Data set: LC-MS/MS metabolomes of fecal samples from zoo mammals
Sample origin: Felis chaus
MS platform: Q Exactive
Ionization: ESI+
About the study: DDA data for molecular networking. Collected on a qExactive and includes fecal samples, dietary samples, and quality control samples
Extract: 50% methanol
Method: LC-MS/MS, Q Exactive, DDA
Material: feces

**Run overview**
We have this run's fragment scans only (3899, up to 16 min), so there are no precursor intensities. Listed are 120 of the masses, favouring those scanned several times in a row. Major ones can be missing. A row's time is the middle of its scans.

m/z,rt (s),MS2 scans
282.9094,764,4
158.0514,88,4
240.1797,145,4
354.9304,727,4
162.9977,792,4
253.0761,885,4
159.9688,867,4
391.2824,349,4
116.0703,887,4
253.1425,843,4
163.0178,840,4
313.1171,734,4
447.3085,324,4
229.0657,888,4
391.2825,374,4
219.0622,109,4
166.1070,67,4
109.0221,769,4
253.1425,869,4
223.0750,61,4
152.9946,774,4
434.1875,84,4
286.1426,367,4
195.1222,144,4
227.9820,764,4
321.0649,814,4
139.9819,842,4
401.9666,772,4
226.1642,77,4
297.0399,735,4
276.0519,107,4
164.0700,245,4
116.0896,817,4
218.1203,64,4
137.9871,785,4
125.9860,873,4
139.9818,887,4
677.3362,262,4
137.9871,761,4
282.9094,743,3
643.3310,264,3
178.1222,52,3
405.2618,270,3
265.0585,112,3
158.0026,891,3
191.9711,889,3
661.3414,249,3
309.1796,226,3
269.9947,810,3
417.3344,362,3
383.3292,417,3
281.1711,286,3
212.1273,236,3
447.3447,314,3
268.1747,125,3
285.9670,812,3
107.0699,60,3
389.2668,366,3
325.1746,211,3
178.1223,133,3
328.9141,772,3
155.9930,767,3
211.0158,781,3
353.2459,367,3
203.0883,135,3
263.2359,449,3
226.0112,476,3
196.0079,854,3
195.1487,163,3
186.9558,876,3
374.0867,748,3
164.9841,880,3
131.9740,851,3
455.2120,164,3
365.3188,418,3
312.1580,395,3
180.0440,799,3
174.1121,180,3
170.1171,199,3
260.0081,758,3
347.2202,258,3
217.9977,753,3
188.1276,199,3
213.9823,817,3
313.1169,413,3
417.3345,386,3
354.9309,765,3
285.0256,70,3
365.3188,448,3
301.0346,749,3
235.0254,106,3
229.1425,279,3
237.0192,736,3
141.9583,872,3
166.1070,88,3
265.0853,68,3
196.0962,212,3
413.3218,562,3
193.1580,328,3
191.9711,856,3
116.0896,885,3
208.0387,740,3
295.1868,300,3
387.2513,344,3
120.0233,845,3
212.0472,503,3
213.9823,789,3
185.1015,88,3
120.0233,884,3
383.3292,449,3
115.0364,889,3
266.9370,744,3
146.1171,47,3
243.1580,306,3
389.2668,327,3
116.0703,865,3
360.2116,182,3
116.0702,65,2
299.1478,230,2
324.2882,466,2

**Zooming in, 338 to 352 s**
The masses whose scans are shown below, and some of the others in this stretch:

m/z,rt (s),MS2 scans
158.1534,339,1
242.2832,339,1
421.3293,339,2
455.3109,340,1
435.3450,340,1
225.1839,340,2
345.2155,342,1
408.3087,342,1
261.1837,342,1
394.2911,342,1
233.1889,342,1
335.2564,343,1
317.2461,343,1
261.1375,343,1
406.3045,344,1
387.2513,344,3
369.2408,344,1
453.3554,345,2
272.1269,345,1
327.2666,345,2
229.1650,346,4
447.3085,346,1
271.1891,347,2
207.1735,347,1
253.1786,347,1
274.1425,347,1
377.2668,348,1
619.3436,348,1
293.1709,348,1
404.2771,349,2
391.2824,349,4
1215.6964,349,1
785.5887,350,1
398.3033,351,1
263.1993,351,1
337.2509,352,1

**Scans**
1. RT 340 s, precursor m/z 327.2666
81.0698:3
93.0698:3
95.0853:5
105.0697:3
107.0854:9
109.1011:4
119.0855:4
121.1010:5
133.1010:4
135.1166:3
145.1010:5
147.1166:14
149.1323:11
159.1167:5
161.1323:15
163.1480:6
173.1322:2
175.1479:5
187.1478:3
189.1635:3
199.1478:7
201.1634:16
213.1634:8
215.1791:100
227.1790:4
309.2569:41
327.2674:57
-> The ion is C23H35O+.
Annotated peaks: m/z 95.0853 C7H11+; m/z 107.0854 C8H11+; m/z 119.0855 C9H11+; m/z 121.1010 C9H13+; m/z 133.1010 C10H13+; m/z 145.1010 C11H13+; m/z 147.1166 C11H15+; m/z 149.1323 C11H17+; m/z 159.1167 C12H15+; m/z 161.1323 C12H17+; m/z 163.1480 C12H19+; m/z 175.1479 C13H19+; m/z 199.1478 C15H19+; m/z 201.1634 C15H21+; m/z 213.1634 C16H21+; m/z 215.1791 C16H23+; m/z 227.1790 C17H23+; m/z 309.2569 C23H33+ (loss of H2O); m/z 327.2674 precursor

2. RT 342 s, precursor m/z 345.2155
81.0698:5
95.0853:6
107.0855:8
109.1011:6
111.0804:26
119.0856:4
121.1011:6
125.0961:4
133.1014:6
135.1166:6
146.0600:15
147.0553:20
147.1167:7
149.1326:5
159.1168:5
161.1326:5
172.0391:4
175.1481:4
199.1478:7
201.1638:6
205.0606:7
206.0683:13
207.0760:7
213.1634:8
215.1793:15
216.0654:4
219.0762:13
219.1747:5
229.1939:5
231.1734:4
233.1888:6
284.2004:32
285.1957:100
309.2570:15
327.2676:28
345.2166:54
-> Best ion formula, uncertain: C20H29N2O3+.
Annotated peaks: m/z 81.0698 C6H9+; m/z 95.0853 C7H11+; m/z 107.0855 C8H11+; m/z 109.1011 C8H13+; m/z 111.0804 C7H11O+; m/z 121.1011 C9H13+; m/z 125.0961 C8H13O+; m/z 133.1014 C10H13+; m/z 135.1166 C10H15+; m/z 146.0600 C9H8NO+; m/z 147.0553 C8H7N2O+; m/z 147.1167 C11H15+; m/z 149.1326 C11H17+; m/z 159.1168 C12H15+; m/z 161.1326 C12H17+; m/z 172.0391 C10H6NO2+; m/z 199.1478 C15H19+; m/z 201.1638 C15H21+; m/z 205.0606 C10H9N2O3+; m/z 206.0683 C10H10N2O3+•; m/z 207.0760 C10H11N2O3+; m/z 213.1634 C16H21+; m/z 215.1793 C16H23+; m/z 216.0654 C12H10NO3+; m/z 219.0762 C11H11N2O3+; m/z 219.1747 C15H23O+; m/z 231.1734 C16H23O+; m/z 284.2004 C19H26NO+ (loss of CH3NO2); m/z 285.1957 C18H25N2O+ (loss of C2H4O2); m/z 345.2166 precursor

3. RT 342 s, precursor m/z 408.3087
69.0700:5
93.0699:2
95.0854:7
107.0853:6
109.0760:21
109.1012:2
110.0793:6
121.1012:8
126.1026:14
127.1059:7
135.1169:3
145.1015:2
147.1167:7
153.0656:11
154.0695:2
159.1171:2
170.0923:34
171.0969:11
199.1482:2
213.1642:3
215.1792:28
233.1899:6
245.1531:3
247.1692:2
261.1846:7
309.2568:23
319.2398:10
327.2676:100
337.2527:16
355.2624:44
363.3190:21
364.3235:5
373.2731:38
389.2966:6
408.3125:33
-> The ion is C24H42NO4+.
Candidates for C24H38O4 [M+NH4]+, with the chance of each: 12-Ketolithocholic acid, CC(CCC(=O)O)C1CCC2C3CCC4CC(O)CCC4(C)C3CC(=O)C12C (0.10); 3a,7k-chenodeoxy-cholic-acid, CC(CCC(=O)O)C1CCC2C3C(=O)CC4CC(O)CCC4(C)C3CCC12C (0.07); none of these (0.83)
Annotated peaks: m/z 69.0700 C5H9+; m/z 95.0854 C7H11+; m/z 107.0853 C8H11+; m/z 121.1012 C9H13+; m/z 147.1167 C11H15+; m/z 215.1792 C16H23+; m/z 233.1899 C16H25O+; m/z 261.1846 C17H25O2+; m/z 309.2568 C23H33+; m/z 327.2676 C23H35O+; m/z 337.2527 C24H33O+; m/z 355.2624 C24H35O2+ (loss of 2 H2O + NH3); m/z 373.2731 C24H37O3+ (loss of H2O + NH3); m/z 408.3125 precursor

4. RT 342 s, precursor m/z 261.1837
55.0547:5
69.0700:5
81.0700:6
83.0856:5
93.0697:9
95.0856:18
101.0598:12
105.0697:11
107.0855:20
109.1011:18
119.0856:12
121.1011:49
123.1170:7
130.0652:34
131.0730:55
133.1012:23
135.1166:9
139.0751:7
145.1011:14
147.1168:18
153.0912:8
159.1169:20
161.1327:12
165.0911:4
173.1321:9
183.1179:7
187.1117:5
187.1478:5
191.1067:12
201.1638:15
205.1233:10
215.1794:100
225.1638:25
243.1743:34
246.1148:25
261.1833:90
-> The ion is C17H25O2+.
Annotated peaks: m/z 55.0547 C4H7+; m/z 69.0700 C5H9+; m/z 81.0700 C6H9+; m/z 83.0856 C6H11+; m/z 93.0697 C7H9+; m/z 95.0856 C7H11+; m/z 101.0598 C5H9O2+; m/z 105.0697 C8H9+; m/z 107.0855 C8H11+; m/z 109.1011 C8H13+; m/z 119.0856 C9H11+; m/z 121.1011 C9H13+; m/z 123.1170 C9H15+; m/z 133.1012 C10H13+; m/z 135.1166 C10H15+; m/z 139.0751 C8H11O2+; m/z 145.1011 C11H13+; m/z 147.1168 C11H15+; m/z 153.0912 C9H13O2+; m/z 159.1169 C12H15+; m/z 161.1327 C12H17+; m/z 165.0911 C10H13O2+ (loss of C7H12); m/z 173.1321 C13H17+ (loss of C4H8O2); m/z 187.1117 C13H15O+ (loss of C4H10O); m/z 187.1478 C14H19+ (loss of C3H6O2); m/z 191.1067 C12H15O2+ (loss of C5H10); m/z 201.1638 C15H21+ (loss of C2H4O2); m/z 215.1794 C16H23+ (loss of CH2O2); m/z 225.1638 C17H21+ (loss of 2 H2O); m/z 243.1743 C17H23O+ (loss of H2O); m/z 261.1833 precursor

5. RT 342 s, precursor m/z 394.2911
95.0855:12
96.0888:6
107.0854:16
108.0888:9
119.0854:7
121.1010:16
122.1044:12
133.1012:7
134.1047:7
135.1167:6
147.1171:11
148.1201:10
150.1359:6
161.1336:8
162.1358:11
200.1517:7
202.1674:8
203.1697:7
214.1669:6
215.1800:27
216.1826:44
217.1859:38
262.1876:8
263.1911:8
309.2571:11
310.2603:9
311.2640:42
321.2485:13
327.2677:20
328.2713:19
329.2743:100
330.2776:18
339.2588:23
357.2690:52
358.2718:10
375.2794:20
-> By mass alone: 147.1171 C11H15+, 135.1167 C10H15+, 133.1012 C10H13+, 121.1010 C9H13+, 119.0854 C9H11+, 107.0854 C8H11+, 95.0855 C7H11+. Formula: undetermined. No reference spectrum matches.

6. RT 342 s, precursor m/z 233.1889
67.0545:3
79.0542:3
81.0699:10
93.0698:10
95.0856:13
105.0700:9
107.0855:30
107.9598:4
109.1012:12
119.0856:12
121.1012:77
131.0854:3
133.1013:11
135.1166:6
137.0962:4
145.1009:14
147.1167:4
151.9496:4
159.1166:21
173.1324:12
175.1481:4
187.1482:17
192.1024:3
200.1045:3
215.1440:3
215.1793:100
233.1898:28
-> The ion is C16H25O+.
Annotated peaks: m/z 81.0699 C6H9+; m/z 93.0698 C7H9+; m/z 95.0856 C7H11+; m/z 105.0700 C8H9+; m/z 107.0855 C8H11+; m/z 109.1012 C8H13+; m/z 119.0856 C9H11+; m/z 121.1012 C9H13+; m/z 133.1013 C10H13+; m/z 135.1166 C10H15+ (loss of C6H10O); m/z 137.0962 C9H13O+ (loss of C7H12); m/z 145.1009 C11H13+ (loss of C5H12O); m/z 147.1167 C11H15+ (loss of C5H10O); m/z 159.1166 C12H15+ (loss of C4H10O); m/z 173.1324 C13H17+ (loss of C3H8O); m/z 187.1482 C14H19+ (loss of C2H6O); m/z 215.1793 C16H23+ (loss of H2O); m/z 233.1898 precursor

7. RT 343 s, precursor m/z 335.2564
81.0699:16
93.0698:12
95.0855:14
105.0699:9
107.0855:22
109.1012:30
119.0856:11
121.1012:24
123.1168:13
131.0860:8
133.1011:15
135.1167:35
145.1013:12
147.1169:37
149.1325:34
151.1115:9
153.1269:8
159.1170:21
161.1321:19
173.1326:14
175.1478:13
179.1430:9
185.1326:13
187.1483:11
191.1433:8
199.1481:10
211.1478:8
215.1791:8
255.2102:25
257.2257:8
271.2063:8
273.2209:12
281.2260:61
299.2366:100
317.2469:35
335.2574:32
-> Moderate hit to 11-Keto-pregnanediol, C1CC2CC(O)CCC2(C)C2C(=O)CC3(C)C(C(C)O)CCC3C12; C21H34O3 as [M+H]+. The formula is firmer than the structure.
Annotated peaks: m/z 95.0855 C7H11+; m/z 105.0699 C8H9+; m/z 107.0855 C8H11+; m/z 109.1012 C8H13+; m/z 119.0856 C9H11+; m/z 121.1012 C9H13+; m/z 123.1168 C9H15+; m/z 131.0860 C10H11+; m/z 133.1011 C10H13+; m/z 135.1167 C10H15+; m/z 145.1013 C11H13+; m/z 147.1169 C11H15+; m/z 149.1325 C11H17+; m/z 159.1170 C12H15+; m/z 161.1321 C12H17+; m/z 173.1326 C13H17+; m/z 175.1478 C13H19+; m/z 187.1483 C14H19+; m/z 215.1791 C16H23+; m/z 255.2102 C19H27+; m/z 257.2257 C19H29+ (loss of C2H6O3); m/z 281.2260 C21H29+ (loss of 3 H2O); m/z 299.2366 C21H31O+ (loss of 2 H2O); m/z 317.2469 C21H33O2+ (loss of H2O); m/z 335.2574 precursor

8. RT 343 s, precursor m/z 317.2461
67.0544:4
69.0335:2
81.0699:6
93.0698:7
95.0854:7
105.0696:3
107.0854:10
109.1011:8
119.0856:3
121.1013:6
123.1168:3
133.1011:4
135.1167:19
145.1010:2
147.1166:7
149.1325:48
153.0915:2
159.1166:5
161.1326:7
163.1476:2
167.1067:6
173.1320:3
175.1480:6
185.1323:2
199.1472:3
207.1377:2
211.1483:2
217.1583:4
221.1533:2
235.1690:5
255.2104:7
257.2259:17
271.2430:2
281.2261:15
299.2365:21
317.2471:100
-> Elutes with scan 7, and the two masses fit one molecule, C21H34O3, as [M+H]+ there and [M+H-H2O]+ here. So this ion is probably C21H33O2+.
Annotated peaks: m/z 67.0544 C5H7+; m/z 81.0699 C6H9+; m/z 93.0698 C7H9+; m/z 95.0854 C7H11+; m/z 105.0696 C8H9+; m/z 107.0854 C8H11+; m/z 109.1011 C8H13+; m/z 119.0856 C9H11+; m/z 121.1013 C9H13+; m/z 123.1168 C9H15+; m/z 133.1011 C10H13+; m/z 135.1167 C10H15+; m/z 145.1010 C11H13+; m/z 147.1166 C11H15+; m/z 149.1325 C11H17+; m/z 153.0915 C9H13O2+; m/z 159.1166 C12H15+; m/z 161.1326 C12H17+; m/z 163.1476 C12H19+; m/z 167.1067 C10H15O2+; m/z 173.1320 C13H17+; m/z 175.1480 C13H19+; m/z 185.1323 C14H17+; m/z 199.1472 C15H19+; m/z 207.1377 C13H19O2+; m/z 217.1583 C15H21O+; m/z 221.1533 C14H21O2+ (loss of C7H12); m/z 235.1690 C15H23O2+ (loss of C6H10); m/z 255.2104 C19H27+ (loss of C2H6O2); m/z 257.2259 C19H29+ (loss of C2H4O2); m/z 281.2261 C21H29+ (loss of 2 H2O); m/z 299.2365 C21H31O+ (loss of H2O); m/z 317.2471 precursor

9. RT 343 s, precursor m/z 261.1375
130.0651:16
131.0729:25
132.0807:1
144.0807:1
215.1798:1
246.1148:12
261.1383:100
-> The ion is C18H17N2+.
Annotated peaks: m/z 130.0651 C9H8N+; m/z 131.0729 C9H9N+•; m/z 132.0807 C9H10N+; m/z 144.0807 C10H10N+; m/z 246.1148 C17H14N2+•; m/z 261.1383 precursor

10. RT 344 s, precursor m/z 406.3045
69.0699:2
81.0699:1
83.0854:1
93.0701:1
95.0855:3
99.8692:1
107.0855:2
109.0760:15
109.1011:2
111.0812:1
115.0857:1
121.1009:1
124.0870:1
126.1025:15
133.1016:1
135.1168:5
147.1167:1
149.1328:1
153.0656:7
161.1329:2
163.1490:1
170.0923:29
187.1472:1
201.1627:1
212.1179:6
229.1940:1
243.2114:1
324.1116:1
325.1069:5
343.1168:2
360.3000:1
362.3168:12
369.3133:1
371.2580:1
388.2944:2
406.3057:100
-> Ion C23H40N3O3+, likely [M+H]+ of C23H39N3O3; structure open.
Annotated peaks: m/z 69.0699 C5H9+; m/z 81.0699 C6H9+; m/z 95.0855 C7H11+; m/z 107.0855 C8H11+; m/z 109.0760 C6H9N2+; m/z 109.1011 C8H13+; m/z 124.0870 C6H10N3+; m/z 126.1025 C6H12N3+; m/z 133.1016 C10H13+; m/z 135.1168 C10H15+; m/z 147.1167 C11H15+; m/z 149.1328 C11H17+; m/z 153.0656 C7H9N2O2+; m/z 161.1329 C12H17+; m/z 170.0923 C7H12N3O2+; m/z 187.1472 C14H19+; m/z 212.1179 C13H14N3+; m/z 360.3000 C22H38N3O+ (loss of CH2O2); m/z 362.3168 C22H40N3O+ (loss of CO2); m/z 388.2944 C23H38N3O2+ (loss of H2O); m/z 406.3057 precursor

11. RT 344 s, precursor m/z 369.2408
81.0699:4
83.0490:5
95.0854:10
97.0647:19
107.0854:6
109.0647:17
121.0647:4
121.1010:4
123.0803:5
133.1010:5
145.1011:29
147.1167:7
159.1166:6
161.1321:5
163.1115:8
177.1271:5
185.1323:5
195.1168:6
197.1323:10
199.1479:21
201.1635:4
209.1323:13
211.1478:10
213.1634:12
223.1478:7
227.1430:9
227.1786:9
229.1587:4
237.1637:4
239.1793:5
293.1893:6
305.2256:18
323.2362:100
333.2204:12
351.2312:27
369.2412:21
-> The ion is C24H33O3+. Likely class: Steroids and steroid derivatives.
Annotated peaks: m/z 81.0699 C6H9+; m/z 83.0490 C5H7O+; m/z 95.0854 C7H11+; m/z 97.0647 C6H9O+; m/z 107.0854 C8H11+; m/z 109.0647 C7H9O+; m/z 121.0647 C8H9O+; m/z 121.1010 C9H13+; m/z 123.0803 C8H11O+; m/z 133.1010 C10H13+; m/z 145.1011 C11H13+; m/z 147.1167 C11H15+; m/z 159.1166 C12H15+; m/z 161.1321 C12H17+; m/z 163.1115 C11H15O+; m/z 177.1271 C12H17O+; m/z 185.1323 C14H17+; m/z 195.1168 C15H15+; m/z 197.1323 C15H17+; m/z 199.1479 C15H19+; m/z 201.1635 C15H21+; m/z 209.1323 C16H17+; m/z 211.1478 C16H19+; m/z 213.1634 C16H21+; m/z 223.1478 C17H19+; m/z 227.1430 C16H19O+; m/z 227.1786 C17H23+; m/z 229.1587 C16H21O+; m/z 237.1637 C18H21+; m/z 239.1793 C18H23+; m/z 293.1893 C21H25O+ (loss of C3H8O2); m/z 305.2256 C23H29+ (loss of CH2O2 + H2O); m/z 323.2362 C23H31O+ (loss of CH2O2); m/z 333.2204 C24H29O+ (loss of 2 H2O); m/z 351.2312 C24H31O2+ (loss of H2O); m/z 369.2412 precursor

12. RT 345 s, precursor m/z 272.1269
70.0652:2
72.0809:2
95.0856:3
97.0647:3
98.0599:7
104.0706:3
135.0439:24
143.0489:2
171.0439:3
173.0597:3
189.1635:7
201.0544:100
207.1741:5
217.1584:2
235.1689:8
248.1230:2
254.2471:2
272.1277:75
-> The ion is C16H18NO3+.
Annotated peaks: m/z 98.0599 C5H8NO+; m/z 135.0439 C8H7O2+; m/z 201.0544 C12H9O3+ (loss of C4H9N); m/z 272.1277 precursor

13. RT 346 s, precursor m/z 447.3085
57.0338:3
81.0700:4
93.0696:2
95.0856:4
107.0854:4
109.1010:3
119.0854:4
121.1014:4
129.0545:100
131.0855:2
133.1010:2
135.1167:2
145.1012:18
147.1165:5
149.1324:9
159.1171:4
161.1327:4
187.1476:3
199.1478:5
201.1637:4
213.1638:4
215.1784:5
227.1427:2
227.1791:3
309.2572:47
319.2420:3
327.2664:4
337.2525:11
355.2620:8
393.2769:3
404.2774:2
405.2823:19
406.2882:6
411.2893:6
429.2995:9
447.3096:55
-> The ion is C27H43O5+.
Annotated peaks: m/z 107.0854 C8H11+; m/z 121.1014 C9H13+; m/z 129.0545 C6H9O3+; m/z 145.1012 C11H13+; m/z 147.1165 C11H15+; m/z 149.1324 C11H17+; m/z 161.1327 C12H17+; m/z 199.1478 C15H19+; m/z 201.1637 C15H21+; m/z 213.1638 C16H21+; m/z 215.1784 C16H23+; m/z 309.2572 C23H33+; m/z 337.2525 C24H33O+; m/z 355.2620 C24H35O2+ (loss of C3H8O3); m/z 411.2893 C27H39O3+ (loss of 2 H2O); m/z 429.2995 C27H41O4+ (loss of H2O); m/z 447.3096 precursor

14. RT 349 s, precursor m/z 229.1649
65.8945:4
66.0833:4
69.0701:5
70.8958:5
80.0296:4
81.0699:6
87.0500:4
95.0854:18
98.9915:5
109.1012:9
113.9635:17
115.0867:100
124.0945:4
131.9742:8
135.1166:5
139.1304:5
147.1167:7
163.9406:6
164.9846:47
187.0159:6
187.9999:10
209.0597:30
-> The ion is C10H21N4O2+.
Annotated peaks: m/z 69.0701 C5H9+; m/z 81.0699 C6H9+; m/z 95.0854 C7H11+; m/z 109.1012 C8H13+; m/z 115.0867 C5H11N2O+

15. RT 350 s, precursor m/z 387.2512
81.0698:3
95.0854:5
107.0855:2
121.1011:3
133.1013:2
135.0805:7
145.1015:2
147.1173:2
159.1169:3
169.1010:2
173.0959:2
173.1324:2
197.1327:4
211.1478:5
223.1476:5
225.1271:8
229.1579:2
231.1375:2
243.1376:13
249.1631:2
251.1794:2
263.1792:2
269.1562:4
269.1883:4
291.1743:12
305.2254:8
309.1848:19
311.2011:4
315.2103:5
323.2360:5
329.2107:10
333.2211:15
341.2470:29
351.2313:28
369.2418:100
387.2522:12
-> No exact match. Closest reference: Dehydrocholic acid, CC(CCC(=O)O)C1CCC2C3C(=O)CC4CC(=O)CCC4(C)C3CC(=O)C12C ([M+H-H2O]+ 385.2373), shifted by +2.0157 (+H2). Ion formula C24H35O4+. Suggests two more hydrogens (a reduced form). Treat the relationship as a lead only.
Annotated peaks: m/z 95.0854 C7H11+; m/z 107.0855 C8H11+; m/z 121.1011 C9H13+; m/z 133.1013 C10H13+; m/z 145.1015 C11H13+; m/z 147.1173 C11H15+; m/z 159.1169 C12H15+; m/z 169.1010 C13H13+; m/z 173.0959 C12H13O+; m/z 173.1324 C13H17+; m/z 197.1327 C15H17+; m/z 211.1478 C16H19+; m/z 223.1476 C17H19+; m/z 225.1271 C16H17O+; m/z 229.1579 C16H21O+; m/z 243.1376 C16H19O2+; m/z 251.1794 C19H23+; m/z 291.1743 C21H23O+; m/z 305.2254 C23H29+; m/z 309.1848 C21H25O2+; m/z 311.2011 C21H27O2+ (loss of C3H8O2); m/z 323.2360 C23H31O+ (loss of CH2O2 + H2O); m/z 333.2211 C24H29O+ (loss of 3 H2O); m/z 341.2470 C23H33O2+ (loss of CH2O2); m/z 351.2313 C24H31O2+ (loss of 2 H2O); m/z 369.2418 C24H33O3+ (loss of H2O); m/z 387.2522 precursor

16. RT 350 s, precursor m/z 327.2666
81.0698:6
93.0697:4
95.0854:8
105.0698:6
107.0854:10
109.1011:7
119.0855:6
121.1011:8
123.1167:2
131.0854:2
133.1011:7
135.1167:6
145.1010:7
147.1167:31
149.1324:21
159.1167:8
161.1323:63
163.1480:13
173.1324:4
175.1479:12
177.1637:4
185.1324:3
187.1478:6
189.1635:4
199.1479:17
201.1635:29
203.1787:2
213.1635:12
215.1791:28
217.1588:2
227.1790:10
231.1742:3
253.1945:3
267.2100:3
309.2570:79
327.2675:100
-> The ion is C23H35O+.
Annotated peaks: m/z 81.0698 C6H9+; m/z 93.0697 C7H9+; m/z 95.0854 C7H11+; m/z 105.0698 C8H9+; m/z 107.0854 C8H11+; m/z 109.1011 C8H13+; m/z 119.0855 C9H11+; m/z 121.1011 C9H13+; m/z 133.1011 C10H13+; m/z 135.1167 C10H15+; m/z 145.1010 C11H13+; m/z 147.1167 C11H15+; m/z 149.1324 C11H17+; m/z 159.1167 C12H15+; m/z 161.1323 C12H17+; m/z 163.1480 C12H19+; m/z 173.1324 C13H17+; m/z 175.1479 C13H19+; m/z 177.1637 C13H21+; m/z 187.1478 C14H19+; m/z 189.1635 C14H21+; m/z 199.1479 C15H19+; m/z 201.1635 C15H21+; m/z 213.1635 C16H21+; m/z 215.1791 C16H23+; m/z 227.1790 C17H23+; m/z 253.1945 C19H25+ (loss of C4H10O); m/z 309.2570 C23H33+ (loss of H2O); m/z 327.2675 precursor

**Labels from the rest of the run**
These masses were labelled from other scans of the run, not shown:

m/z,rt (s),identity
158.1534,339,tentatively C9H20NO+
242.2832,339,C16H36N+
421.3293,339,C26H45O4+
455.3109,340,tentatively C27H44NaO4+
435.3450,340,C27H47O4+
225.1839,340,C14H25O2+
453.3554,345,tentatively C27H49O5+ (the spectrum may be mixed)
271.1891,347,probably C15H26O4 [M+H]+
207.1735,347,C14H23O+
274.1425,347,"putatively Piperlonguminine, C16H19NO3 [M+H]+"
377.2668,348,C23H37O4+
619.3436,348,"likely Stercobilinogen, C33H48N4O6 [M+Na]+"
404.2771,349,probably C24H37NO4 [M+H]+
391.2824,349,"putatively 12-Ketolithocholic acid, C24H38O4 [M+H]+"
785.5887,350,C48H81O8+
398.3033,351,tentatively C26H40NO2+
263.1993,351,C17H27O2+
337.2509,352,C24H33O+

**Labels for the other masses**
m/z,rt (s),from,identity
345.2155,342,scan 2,tentatively C20H29N2O3+
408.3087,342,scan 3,C24H42NO4+
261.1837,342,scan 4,C17H25O2+
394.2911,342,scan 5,unassigned
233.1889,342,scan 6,C16H25O+
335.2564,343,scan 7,"tentatively 11-Keto-pregnanediol or an isomer, C21H34O3 [M+H]+"
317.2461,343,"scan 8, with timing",probably [M+H-H2O]+ of the molecule that gives 335.2564 (tentatively 11-Keto-pregnanediol or an isomer)
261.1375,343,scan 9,C18H17N2+
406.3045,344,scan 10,probably C23H39N3O3 [M+H]+
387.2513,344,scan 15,C24H35O4+
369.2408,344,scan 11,C24H33O3+
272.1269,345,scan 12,C16H18NO3+
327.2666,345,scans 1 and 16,C23H35O+
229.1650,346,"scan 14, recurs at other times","C10H21N4O2+ (perhaps background, or a peak's tail)"
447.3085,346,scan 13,C27H43O5+
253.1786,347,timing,probably [M+H-H2O]+ of the molecule that gives 271.1891 (C15H26O4)
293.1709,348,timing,probably [M+Na]+ of the molecule that gives 271.1891 (C15H26O4)
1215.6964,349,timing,probably [2M+Na]+ of the molecule that gives 619.3436 (likely Stercobilinogen)

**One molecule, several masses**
- At 343 s, 2 masses probably come from one molecule, tentatively 11-Keto-pregnanediol or an isomer (C21H34O3): 335.2564 [M+H]+ and 317.2461 [M+H-H2O]+.
- At 347 s, 3 masses probably come from one molecule, C15H26O4: 271.1891 [M+H]+, 293.1709 [M+Na]+ and 253.1786 [M+H-H2O]+.
- At 348 s, 2 masses probably come from one molecule, likely Stercobilinogen (C33H48N4O6): 619.3436 [M+Na]+ and 1215.6964 [2M+Na]+.